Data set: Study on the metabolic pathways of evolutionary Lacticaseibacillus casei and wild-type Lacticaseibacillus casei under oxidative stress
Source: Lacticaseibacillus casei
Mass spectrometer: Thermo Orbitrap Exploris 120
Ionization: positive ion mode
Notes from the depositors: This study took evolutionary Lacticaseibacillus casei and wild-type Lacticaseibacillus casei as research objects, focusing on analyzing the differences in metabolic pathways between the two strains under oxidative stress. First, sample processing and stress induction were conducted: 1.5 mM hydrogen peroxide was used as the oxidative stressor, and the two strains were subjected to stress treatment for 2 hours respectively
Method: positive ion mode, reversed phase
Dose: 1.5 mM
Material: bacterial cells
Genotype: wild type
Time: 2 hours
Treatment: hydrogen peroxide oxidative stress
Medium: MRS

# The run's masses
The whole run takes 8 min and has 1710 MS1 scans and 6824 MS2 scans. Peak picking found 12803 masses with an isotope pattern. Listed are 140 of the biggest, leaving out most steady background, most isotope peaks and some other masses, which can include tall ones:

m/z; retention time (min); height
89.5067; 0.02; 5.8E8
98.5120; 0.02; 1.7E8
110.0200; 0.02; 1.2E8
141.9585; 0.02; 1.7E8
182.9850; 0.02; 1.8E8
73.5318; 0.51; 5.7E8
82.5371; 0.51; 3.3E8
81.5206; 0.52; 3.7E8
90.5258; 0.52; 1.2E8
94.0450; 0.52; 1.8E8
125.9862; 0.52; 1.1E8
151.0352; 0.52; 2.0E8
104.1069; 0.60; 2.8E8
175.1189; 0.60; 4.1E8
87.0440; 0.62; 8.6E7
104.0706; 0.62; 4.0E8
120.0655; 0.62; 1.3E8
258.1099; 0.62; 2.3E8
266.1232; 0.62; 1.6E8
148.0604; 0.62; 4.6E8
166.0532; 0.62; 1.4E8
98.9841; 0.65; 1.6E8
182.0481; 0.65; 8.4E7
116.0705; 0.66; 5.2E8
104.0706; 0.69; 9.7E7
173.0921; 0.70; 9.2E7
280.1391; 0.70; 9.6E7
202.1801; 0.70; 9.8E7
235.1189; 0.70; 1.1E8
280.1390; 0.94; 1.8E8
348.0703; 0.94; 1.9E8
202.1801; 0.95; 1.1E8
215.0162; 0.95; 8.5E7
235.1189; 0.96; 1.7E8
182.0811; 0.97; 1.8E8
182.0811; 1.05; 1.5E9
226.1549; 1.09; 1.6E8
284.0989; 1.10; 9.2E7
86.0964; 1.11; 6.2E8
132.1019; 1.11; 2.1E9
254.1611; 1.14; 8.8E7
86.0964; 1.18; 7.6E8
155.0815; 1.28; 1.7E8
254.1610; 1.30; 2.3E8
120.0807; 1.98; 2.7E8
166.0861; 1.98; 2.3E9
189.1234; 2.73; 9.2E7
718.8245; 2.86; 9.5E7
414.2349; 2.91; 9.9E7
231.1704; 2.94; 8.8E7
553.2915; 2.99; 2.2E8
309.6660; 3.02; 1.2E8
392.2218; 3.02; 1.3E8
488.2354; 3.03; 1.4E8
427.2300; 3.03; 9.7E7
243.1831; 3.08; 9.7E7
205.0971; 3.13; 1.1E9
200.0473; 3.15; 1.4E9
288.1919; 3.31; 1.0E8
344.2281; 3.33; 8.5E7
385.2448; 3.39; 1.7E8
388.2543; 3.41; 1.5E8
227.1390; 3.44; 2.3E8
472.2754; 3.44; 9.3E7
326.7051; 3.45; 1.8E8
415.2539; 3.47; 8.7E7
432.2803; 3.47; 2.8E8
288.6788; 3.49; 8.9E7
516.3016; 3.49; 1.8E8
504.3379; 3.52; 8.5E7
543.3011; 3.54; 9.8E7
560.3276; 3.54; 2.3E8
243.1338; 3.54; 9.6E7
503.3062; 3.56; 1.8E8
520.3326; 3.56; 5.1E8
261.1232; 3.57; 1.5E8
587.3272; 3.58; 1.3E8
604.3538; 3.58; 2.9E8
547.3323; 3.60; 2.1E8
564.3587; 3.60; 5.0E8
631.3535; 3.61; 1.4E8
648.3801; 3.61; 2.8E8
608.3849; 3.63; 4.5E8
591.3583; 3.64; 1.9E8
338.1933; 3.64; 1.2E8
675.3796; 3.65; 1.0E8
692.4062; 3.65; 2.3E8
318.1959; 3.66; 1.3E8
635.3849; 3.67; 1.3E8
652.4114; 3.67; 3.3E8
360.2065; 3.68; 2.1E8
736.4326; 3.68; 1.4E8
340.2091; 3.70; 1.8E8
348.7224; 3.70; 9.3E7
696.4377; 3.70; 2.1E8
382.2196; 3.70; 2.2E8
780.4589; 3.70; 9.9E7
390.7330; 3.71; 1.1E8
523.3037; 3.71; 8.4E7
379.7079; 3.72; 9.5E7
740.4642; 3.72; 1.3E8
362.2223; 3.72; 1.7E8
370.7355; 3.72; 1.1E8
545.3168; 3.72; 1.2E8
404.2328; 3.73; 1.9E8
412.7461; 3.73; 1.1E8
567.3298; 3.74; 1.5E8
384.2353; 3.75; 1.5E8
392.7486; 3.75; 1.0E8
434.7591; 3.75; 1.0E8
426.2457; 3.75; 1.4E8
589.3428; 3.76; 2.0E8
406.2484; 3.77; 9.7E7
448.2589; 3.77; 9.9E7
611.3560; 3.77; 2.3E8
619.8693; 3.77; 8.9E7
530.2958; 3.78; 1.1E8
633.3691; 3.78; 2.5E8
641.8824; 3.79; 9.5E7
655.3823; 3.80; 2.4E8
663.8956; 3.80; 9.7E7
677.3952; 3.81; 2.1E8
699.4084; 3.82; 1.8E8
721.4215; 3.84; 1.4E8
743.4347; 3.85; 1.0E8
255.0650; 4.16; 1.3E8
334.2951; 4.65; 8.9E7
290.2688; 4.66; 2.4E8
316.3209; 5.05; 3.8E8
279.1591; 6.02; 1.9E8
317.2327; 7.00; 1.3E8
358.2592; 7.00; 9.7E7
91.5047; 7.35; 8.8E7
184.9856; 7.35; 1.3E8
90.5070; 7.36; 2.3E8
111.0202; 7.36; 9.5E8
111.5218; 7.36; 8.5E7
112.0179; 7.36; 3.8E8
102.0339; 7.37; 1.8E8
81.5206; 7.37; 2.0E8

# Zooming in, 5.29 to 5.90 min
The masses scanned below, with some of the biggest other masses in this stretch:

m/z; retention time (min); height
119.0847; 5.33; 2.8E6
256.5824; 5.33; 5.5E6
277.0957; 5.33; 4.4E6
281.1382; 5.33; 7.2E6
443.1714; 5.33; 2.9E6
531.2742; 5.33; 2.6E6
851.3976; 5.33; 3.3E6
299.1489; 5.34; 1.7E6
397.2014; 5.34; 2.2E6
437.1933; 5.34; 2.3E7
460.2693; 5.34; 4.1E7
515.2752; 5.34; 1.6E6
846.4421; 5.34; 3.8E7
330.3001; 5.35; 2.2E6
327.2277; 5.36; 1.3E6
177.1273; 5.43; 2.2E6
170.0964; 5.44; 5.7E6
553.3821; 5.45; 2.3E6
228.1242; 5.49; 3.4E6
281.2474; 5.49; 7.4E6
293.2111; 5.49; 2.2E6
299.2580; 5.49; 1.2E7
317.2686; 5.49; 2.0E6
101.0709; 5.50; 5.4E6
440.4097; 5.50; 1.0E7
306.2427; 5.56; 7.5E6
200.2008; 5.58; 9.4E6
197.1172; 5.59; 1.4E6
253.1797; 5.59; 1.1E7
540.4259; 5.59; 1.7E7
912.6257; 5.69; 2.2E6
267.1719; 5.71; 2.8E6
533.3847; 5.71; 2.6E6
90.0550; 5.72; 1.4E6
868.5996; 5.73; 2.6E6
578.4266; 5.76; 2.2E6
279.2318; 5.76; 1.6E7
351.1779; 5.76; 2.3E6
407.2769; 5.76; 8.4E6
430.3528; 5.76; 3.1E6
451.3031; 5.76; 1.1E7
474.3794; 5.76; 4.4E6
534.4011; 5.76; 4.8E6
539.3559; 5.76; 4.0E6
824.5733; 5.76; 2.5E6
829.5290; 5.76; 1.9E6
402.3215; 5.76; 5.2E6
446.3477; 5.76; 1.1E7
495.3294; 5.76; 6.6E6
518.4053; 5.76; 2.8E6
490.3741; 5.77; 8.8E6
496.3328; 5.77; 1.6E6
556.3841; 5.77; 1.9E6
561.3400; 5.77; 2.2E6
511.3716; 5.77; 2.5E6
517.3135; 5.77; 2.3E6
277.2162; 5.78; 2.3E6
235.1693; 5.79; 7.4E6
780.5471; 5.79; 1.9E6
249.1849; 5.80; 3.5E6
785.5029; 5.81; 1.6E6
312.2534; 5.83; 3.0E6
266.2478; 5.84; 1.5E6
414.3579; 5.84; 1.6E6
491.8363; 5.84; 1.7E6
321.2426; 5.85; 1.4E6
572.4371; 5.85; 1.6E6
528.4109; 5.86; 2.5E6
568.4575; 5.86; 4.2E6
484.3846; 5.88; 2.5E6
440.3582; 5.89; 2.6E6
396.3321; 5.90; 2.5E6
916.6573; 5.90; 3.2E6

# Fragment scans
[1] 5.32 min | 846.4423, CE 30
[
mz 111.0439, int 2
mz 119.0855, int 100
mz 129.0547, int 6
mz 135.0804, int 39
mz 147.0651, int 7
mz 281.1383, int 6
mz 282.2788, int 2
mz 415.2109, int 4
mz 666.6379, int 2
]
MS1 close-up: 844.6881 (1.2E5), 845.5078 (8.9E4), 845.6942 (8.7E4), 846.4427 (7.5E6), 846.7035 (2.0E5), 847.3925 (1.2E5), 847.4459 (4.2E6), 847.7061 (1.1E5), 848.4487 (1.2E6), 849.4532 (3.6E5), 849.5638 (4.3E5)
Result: Best ion formula, uncertain: C48H64NO12+. Another ion of the same compound would help confirm this.

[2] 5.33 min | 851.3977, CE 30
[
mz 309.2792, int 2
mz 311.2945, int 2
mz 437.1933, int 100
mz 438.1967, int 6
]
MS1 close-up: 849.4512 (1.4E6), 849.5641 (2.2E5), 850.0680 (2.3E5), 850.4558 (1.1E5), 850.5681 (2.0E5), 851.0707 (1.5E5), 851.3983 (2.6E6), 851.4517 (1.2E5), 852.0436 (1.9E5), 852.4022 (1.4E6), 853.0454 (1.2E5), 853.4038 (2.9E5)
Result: Best ion formula, uncertain: C48H60NaO12+. Another ion of the same compound would help confirm this.

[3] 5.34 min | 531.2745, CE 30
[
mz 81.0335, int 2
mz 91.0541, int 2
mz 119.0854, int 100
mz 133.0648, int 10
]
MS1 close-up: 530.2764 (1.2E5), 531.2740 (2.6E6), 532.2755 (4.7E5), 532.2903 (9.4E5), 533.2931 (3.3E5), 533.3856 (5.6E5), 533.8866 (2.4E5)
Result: Tentative formulas, best first: C33H39O6+ 0.85. Assuming C33H39O6+: assigned product ions: 133.0648 C9H9O+, 119.0854 C9H11+.

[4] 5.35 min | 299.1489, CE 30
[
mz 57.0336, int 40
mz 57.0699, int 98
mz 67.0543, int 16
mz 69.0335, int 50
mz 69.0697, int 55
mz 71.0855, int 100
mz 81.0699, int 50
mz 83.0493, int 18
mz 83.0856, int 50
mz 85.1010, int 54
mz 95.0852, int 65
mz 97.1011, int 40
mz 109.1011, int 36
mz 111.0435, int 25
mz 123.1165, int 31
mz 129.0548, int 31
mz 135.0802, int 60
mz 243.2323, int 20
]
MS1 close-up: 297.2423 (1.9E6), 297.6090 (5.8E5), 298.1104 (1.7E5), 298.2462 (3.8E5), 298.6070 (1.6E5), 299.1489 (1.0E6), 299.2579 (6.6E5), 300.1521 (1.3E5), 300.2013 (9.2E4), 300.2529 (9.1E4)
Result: Precursor loses C6H8O6 to 123.1165. Assigned product ions: 135.0802 C9H11O+, 95.0852 C7H11+, 71.0855 C5H11+, 57.0699 C4H9+. Best ion formula, uncertain: C15H23O6+.

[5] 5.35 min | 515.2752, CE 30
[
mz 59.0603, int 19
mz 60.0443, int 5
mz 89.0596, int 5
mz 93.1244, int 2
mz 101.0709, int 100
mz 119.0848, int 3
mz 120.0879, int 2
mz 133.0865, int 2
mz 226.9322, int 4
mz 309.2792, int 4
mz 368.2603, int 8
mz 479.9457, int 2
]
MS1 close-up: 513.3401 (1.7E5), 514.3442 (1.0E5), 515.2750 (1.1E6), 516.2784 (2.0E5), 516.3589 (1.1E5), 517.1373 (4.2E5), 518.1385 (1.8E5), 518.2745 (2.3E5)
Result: Low-mass fragments fit 101.0709 C4H9N2O+, 59.0603 C2H7N2+. Tentative formulas, best first: C28H39N2O7+ 0.44.

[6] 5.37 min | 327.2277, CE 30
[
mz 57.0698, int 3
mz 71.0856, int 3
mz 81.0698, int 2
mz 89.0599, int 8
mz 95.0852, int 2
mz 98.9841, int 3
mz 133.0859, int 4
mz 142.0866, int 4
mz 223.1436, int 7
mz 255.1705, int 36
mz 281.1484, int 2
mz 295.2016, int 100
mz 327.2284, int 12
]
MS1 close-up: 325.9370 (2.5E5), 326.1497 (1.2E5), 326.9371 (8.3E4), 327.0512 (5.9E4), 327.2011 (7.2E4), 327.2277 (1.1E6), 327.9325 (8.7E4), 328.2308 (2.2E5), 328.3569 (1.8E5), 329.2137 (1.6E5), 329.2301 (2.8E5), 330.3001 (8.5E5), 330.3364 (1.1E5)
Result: Precursor loses CH4O to 295.2016. Fragments: 295.2016 C16H27N2O3+, 255.1705 C13H23N2O3+, 223.1436 C12H19N2O2+. Best ion formula, uncertain: C17H31N2O4+.

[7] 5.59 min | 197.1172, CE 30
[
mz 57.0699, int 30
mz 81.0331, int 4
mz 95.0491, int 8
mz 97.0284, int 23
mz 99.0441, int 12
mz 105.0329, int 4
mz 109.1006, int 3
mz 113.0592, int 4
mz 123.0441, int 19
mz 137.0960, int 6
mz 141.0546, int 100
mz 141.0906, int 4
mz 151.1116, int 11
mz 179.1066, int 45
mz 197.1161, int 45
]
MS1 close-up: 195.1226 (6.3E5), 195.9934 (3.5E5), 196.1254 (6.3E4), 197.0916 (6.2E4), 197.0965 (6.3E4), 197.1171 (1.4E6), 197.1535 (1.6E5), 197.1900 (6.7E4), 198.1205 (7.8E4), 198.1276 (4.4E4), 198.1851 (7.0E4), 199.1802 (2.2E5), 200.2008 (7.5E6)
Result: Composition C11H17O3+; not identified further.

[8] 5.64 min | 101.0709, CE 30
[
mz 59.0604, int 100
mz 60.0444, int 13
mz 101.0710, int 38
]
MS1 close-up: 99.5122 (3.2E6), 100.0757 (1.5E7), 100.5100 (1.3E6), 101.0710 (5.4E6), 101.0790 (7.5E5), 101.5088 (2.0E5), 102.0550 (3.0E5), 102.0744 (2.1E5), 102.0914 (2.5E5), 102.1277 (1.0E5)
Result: Fragments: 60.0444 C2H6NO+, 59.0604 C2H7N2+. Likely formula C4H8N2O ([M+H]+, ion C4H9N2O+).
Structure candidates for C4H8N2O [M+H]+, most likely first:
- N-(methyliminomethyl)acetamide, CN=CNC(C)=O 7%
- N-(1-aminoethylidene)acetamide, CC(=O)N=C(C)N 6%
- none of these 87%

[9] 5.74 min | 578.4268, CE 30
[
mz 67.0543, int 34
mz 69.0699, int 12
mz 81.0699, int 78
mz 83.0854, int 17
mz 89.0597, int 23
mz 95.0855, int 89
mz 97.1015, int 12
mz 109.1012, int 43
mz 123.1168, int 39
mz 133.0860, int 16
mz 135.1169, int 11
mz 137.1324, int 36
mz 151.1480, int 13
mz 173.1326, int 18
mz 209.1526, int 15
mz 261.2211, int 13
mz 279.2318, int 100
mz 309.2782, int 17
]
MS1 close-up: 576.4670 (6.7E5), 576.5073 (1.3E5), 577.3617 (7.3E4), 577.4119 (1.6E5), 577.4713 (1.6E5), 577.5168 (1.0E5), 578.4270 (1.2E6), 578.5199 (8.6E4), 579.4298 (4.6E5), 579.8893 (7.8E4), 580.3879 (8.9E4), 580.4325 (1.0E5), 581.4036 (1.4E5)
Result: Low-mass fragments fit 137.1324 C10H17+, 123.1168 C9H15+, 109.1012 C8H13+, 95.0855 C7H11+, 81.0699 C6H9+. Tentative formulas, best first: C30H60NO9+ 0.79. If right, neutral C30H56O9, [M+NH4]+.

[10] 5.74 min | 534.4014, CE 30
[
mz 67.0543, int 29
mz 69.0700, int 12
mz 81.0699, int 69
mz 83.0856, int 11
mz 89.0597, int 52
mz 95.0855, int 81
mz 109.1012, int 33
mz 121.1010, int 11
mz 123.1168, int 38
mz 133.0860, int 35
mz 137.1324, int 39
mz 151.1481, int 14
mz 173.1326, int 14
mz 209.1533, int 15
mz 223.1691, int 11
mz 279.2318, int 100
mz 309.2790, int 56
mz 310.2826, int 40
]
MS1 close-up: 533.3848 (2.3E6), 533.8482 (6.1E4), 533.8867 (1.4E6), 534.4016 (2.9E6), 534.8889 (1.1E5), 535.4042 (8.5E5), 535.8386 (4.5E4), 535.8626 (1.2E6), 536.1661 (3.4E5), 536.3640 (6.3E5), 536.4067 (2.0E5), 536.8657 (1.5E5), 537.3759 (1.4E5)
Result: Low-mass fragments fit 137.1324 C10H17+, 123.1168 C9H15+, 95.0855 C7H11+, 89.0597 C4H9O2+, 81.0699 C6H9+. Often a marker: 89.0597 (polyethylene glycol unit); isomers are possible. Tentative formulas, best first: C28H56NO8+ 0.43.

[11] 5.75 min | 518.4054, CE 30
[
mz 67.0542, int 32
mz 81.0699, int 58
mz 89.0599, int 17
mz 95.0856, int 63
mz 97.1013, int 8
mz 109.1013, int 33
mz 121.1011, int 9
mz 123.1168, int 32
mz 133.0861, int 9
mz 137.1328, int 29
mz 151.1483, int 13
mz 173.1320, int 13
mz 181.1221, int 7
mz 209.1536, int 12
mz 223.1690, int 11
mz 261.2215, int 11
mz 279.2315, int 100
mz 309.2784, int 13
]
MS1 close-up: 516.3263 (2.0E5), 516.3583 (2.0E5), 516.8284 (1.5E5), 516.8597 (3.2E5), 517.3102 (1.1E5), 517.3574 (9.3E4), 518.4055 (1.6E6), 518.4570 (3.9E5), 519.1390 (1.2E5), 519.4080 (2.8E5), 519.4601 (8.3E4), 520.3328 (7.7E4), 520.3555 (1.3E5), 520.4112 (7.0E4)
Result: Best ion formula, uncertain: C28H56NO7+.

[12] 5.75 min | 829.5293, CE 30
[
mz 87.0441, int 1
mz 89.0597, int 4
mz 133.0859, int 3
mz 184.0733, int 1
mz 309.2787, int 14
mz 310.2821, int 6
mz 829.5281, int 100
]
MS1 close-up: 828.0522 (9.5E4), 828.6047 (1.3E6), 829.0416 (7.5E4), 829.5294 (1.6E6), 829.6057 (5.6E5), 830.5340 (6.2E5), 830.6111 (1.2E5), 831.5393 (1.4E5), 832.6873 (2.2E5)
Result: Low-mass fragments fit 133.0859 C6H13O3+, 89.0597 C4H9O2+, 87.0441 C4H7O2+. Often a marker: 133.0859 (polyethylene glycol unit), 89.0597 (polyethylene glycol unit); isomers are possible.

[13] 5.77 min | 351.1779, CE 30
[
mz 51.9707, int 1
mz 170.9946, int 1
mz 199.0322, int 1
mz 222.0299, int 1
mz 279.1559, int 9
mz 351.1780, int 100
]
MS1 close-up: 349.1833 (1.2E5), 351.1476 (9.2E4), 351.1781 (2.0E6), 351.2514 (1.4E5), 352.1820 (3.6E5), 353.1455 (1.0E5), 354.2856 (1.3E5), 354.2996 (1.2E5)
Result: Best ion formula, uncertain: C17H28NaO6+.

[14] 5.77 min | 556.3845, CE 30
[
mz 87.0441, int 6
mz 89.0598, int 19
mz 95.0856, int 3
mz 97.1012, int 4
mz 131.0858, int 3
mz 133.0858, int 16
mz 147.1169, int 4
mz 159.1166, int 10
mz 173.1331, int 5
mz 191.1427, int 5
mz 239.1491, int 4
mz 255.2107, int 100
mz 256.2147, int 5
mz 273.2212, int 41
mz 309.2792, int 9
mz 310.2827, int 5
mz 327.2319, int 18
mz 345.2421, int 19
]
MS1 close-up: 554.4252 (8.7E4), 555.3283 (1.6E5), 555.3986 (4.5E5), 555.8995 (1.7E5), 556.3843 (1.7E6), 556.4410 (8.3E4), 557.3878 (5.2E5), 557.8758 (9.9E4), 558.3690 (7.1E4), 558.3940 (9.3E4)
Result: Best ion formula, uncertain: C30H54NO8+. This spectrum alone may not be enough to confirm it.

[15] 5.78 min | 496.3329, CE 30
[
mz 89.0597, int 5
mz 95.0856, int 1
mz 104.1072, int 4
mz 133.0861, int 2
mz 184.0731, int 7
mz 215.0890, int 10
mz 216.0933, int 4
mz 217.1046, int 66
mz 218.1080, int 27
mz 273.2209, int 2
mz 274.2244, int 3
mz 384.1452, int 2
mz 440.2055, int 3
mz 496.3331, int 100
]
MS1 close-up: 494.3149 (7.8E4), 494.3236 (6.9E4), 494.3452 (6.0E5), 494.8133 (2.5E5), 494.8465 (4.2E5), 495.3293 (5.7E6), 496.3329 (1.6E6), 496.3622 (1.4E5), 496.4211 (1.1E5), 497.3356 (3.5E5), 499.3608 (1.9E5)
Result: Low-mass fragments fit 104.1072 C5H14NO+, 89.0597 C4H9O2+.

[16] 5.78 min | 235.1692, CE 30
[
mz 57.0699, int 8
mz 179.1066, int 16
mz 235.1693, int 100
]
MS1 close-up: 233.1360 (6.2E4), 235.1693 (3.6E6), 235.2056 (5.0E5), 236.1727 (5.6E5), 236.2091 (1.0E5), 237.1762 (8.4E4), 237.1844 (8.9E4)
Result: Precursor loses C4H8 to 179.1066. Fragment formulas: 179.1066 C11H15O2+, 57.0699 C4H9+. Likely 3,5-Ditert-butyl-4-hydroxybenzaldehyde, CC(C)(C)c1cc(C=O)cc(C(C)(C)C)c1O (C15H22O2, [M+H]+).
Structure candidates for C15H22O2 [M+H]+, most likely first:
- 3,5-Ditert-butyl-4-hydroxybenzaldehyde, CC(C)(C)c1cc(C=O)cc(C(C)(C)C)c1O 88%
- 3,5-Di-tert-butylsalicylaldehyde, CC(C)(C)c1cc(C=O)c(O)c(C(C)(C)C)c1 6%
- none of these 6%

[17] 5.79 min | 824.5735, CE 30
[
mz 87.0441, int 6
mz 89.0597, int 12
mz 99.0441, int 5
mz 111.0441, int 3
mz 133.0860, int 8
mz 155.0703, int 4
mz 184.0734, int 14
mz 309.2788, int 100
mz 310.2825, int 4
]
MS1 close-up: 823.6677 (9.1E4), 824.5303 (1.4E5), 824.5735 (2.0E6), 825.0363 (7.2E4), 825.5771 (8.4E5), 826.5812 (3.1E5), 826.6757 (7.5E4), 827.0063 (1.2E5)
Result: Best ion formula, uncertain: C42H82NO14+.

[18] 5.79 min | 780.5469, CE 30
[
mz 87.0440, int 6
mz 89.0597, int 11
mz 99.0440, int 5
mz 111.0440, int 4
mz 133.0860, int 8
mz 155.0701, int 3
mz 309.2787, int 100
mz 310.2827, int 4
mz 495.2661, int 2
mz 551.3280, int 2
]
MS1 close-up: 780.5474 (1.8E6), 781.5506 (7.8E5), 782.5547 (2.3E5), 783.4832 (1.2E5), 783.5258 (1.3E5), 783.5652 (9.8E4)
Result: Likely formula C40H74O13 ([M+NH4]+, ion C40H78NO13+).

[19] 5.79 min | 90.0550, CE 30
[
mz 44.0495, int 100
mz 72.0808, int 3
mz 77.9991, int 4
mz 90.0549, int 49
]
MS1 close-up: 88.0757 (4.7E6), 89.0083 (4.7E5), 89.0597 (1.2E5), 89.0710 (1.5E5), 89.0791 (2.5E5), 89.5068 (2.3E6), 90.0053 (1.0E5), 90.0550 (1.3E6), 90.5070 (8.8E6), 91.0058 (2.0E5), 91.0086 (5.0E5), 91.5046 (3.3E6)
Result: Precursor loses CH2O2 to 44.0495. Likely formula C3H7NO2 ([M+H]+, ion C3H8NO2+). The spectrum may be mixed.
Structure candidates for C3H7NO2 [M+H]+, most likely first:
- Alanine, CC(N)C(=O)O 27%
- Sarcosine, CNCC(=O)O 3%
- none of these 70%

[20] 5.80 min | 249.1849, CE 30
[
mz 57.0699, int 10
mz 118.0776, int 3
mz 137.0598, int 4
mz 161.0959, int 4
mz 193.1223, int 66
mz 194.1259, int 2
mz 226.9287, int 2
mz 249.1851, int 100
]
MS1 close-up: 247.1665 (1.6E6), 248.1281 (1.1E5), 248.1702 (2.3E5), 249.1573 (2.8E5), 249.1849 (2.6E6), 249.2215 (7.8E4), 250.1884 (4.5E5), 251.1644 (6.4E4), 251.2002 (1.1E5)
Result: Composition C16H25O2+; not identified further.

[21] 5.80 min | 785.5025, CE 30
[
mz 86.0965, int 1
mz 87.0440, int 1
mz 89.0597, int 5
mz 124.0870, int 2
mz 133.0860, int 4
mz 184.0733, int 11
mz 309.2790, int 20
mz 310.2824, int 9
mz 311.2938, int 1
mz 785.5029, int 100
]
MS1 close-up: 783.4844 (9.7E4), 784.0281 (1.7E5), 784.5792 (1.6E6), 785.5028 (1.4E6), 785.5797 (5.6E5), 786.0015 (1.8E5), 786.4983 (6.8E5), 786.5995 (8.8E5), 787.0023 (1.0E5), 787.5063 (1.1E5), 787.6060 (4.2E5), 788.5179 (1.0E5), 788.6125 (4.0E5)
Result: Elutes with scan 18, and the two masses fit one molecule, C40H74O13, as [M+NH4]+ there and [M+Na]+ here. Without that clue: Low-mass fragments fit 133.0860 C6H13O3+, 124.0870 C6H10N3+, 89.0597 C4H9O2+. Often a marker: 133.0860 (polyethylene glycol unit), 89.0597 (polyethylene glycol unit); isomers are possible.

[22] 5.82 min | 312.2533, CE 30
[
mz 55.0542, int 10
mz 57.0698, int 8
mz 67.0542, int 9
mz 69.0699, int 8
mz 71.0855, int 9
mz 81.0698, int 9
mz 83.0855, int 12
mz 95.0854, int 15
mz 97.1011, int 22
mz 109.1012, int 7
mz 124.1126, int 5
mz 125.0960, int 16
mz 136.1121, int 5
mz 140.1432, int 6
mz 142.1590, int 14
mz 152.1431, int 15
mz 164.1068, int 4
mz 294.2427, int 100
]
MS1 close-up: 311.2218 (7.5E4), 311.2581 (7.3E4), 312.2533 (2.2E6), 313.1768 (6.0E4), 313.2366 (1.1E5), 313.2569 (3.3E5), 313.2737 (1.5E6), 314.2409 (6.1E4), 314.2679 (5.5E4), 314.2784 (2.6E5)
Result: Composition C18H34NO3+; not identified further.

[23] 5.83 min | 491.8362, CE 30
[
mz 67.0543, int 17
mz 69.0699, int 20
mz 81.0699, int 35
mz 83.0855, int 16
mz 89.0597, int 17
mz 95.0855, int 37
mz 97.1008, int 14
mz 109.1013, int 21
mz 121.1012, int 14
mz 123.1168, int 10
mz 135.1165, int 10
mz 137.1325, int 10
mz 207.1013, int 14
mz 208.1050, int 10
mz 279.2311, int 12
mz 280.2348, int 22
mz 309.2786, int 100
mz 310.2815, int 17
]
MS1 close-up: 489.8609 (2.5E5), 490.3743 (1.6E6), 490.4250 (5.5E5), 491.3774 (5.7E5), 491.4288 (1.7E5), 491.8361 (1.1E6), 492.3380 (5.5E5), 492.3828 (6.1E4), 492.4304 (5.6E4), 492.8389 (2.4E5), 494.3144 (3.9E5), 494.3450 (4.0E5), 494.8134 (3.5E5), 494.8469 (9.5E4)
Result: Low-mass fragments fit 109.1013 C8H13+, 95.0855 C7H11+, 81.0699 C6H9+, 69.0699 C5H9+, 67.0543 C5H7+. The spectrum may be mixed.

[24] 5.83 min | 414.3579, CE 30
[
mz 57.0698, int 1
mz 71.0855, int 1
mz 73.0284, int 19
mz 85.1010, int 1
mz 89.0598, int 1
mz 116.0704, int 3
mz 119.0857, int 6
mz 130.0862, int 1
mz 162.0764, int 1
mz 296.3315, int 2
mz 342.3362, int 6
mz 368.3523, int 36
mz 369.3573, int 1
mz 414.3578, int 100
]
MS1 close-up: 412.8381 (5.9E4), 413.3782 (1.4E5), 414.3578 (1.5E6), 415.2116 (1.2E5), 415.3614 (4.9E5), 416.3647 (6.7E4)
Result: Composition C24H48NO4+; not identified further.

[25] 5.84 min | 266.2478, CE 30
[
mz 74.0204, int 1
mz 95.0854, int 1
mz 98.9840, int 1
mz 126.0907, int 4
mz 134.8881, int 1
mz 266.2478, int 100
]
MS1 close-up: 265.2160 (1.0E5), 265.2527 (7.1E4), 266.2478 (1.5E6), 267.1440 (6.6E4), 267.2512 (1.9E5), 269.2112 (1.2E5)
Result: Peaks explained: 126.0907 C7H12NO+, 95.0854 C7H11+. Composition C17H32NO+; not identified further.

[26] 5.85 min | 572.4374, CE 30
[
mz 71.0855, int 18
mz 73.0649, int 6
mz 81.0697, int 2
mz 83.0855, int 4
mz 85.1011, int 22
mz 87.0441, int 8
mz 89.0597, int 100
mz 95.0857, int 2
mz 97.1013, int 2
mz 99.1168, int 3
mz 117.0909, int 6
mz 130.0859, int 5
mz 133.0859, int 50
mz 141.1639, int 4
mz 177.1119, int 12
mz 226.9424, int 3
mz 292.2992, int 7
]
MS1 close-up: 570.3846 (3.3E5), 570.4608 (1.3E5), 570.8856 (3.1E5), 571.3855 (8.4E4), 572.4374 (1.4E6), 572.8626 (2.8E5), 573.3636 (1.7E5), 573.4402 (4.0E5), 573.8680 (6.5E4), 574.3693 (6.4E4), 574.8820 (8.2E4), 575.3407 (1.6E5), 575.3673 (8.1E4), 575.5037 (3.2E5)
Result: Assigned product ions: 133.0859 C6H13O3+, 89.0597 C4H9O2+. [M+NH4]+ of C28H58O10; a weak lead is CCCCCCCCCCOCCOCCOCCOCCOCCOCCOCCOCCOCCO or something close to it.

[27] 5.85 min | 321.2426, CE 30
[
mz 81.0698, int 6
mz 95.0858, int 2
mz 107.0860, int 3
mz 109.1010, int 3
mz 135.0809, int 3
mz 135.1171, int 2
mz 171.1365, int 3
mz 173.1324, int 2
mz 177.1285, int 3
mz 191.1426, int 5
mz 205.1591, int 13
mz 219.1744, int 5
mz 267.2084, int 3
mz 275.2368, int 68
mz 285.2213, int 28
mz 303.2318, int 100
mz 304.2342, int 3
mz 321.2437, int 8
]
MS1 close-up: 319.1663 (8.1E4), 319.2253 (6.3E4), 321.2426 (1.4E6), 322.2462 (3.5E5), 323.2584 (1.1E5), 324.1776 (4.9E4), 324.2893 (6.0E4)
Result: Assigned ions: 303.2318 C20H31O2+, 275.2368 C19H31O+. Likely formula C20H32O3 ([M+H]+, ion C20H33O3+).

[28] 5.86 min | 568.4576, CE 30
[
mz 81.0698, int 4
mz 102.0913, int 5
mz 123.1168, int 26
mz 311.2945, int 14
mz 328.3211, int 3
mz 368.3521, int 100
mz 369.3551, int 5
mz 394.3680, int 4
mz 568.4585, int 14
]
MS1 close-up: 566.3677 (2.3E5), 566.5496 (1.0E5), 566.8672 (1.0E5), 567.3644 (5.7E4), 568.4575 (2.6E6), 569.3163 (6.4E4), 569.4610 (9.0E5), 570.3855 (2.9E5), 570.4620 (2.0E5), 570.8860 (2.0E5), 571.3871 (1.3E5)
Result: Best ion formula, uncertain: C33H62NO6+.

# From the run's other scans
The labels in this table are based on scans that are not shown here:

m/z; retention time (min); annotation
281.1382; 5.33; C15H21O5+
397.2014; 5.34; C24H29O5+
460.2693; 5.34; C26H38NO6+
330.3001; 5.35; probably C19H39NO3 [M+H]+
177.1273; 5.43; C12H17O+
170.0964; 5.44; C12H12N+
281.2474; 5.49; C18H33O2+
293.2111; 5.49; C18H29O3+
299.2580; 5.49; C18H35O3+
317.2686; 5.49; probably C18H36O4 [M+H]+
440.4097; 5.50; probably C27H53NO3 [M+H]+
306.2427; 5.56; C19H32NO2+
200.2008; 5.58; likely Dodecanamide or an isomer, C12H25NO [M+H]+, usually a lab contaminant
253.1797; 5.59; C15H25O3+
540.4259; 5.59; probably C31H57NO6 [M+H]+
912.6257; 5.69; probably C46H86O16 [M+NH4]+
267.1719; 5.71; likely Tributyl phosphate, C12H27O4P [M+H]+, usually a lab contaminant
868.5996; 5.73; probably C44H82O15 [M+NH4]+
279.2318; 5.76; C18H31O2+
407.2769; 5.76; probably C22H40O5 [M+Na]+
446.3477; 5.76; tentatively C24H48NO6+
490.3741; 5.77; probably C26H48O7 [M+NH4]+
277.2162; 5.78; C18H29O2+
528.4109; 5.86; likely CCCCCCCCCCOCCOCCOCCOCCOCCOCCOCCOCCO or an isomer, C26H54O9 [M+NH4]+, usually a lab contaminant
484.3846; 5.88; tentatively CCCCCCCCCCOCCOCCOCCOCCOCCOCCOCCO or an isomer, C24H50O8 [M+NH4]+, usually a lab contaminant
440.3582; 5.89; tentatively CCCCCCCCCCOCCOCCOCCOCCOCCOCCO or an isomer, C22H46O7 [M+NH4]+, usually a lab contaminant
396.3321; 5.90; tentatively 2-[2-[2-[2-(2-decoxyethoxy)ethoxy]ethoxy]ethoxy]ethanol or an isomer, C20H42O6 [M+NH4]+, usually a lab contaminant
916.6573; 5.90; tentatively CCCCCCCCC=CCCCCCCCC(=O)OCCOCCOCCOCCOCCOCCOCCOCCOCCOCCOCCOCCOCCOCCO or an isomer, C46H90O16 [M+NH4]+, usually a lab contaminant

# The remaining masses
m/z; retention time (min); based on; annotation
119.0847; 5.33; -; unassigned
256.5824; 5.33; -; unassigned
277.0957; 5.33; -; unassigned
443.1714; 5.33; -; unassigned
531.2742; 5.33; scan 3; unassigned
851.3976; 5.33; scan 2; tentatively C48H60NaO12+
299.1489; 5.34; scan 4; tentatively C15H23O6+
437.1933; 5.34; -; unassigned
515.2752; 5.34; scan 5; unassigned
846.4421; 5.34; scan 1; tentatively C48H64NO12+
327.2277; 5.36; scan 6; tentatively C17H31N2O4+
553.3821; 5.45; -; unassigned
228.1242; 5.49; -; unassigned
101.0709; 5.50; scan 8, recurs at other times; probably C4H8N2O [M+H]+ (perhaps background, or a peak's tail)
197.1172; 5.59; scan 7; C11H17O3+
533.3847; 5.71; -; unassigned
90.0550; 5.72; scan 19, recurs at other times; probably C3H7NO2 [M+H]+ (the spectrum may be mixed) (perhaps background, or a peak's tail)
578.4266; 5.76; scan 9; unassigned
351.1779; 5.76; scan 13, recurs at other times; tentatively C17H28NaO6+ (perhaps background, or a peak's tail)
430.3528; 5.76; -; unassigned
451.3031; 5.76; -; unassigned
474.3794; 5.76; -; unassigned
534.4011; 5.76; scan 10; unassigned
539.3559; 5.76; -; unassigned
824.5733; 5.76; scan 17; tentatively C42H82NO14+
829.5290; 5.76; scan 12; unassigned
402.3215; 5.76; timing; probably [M+NH4]+ of the molecule that gives 407.2769 (C22H40O5)
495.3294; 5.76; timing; probably [M+Na]+ of the molecule that gives 490.3741 (C26H48O7)
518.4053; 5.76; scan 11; tentatively C28H56NO7+
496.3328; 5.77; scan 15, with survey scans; probably an isotope peak of 495.3294
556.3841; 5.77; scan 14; tentatively C30H54NO8+
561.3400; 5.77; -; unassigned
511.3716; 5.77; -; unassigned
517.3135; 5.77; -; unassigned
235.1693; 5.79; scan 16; likely 3,5-Ditert-butyl-4-hydroxybenzaldehyde, C15H22O2 [M+H]+, usually a lab contaminant
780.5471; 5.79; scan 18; probably C40H74O13 [M+NH4]+
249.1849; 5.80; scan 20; C16H25O2+
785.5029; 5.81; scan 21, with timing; probably [M+Na]+ of the molecule that gives 780.5471 (C40H74O13)
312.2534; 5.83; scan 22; C18H34NO3+
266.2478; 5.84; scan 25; C17H32NO+
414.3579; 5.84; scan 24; C24H48NO4+
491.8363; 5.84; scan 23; unassigned
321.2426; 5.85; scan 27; probably C20H32O3 [M+H]+
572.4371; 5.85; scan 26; tentatively CCCCCCCCCCOCCOCCOCCOCCOCCOCCOCCOCCOCCO or an isomer, C28H58O10 [M+NH4]+, usually a lab contaminant
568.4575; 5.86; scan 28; tentatively C33H62NO6+

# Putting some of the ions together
- At 5.76 min, 2 masses probably come from one molecule, C22H40O5: 407.2769 [M+Na]+ and 402.3215 [M+NH4]+.
- At 5.77 min, 2 masses probably come from one molecule, C26H48O7: 490.3741 [M+NH4]+ and 495.3294 [M+Na]+.
- At 5.79 min, 2 masses probably come from one molecule, C40H74O13: 780.5471 [M+NH4]+ and 785.5029 [M+Na]+.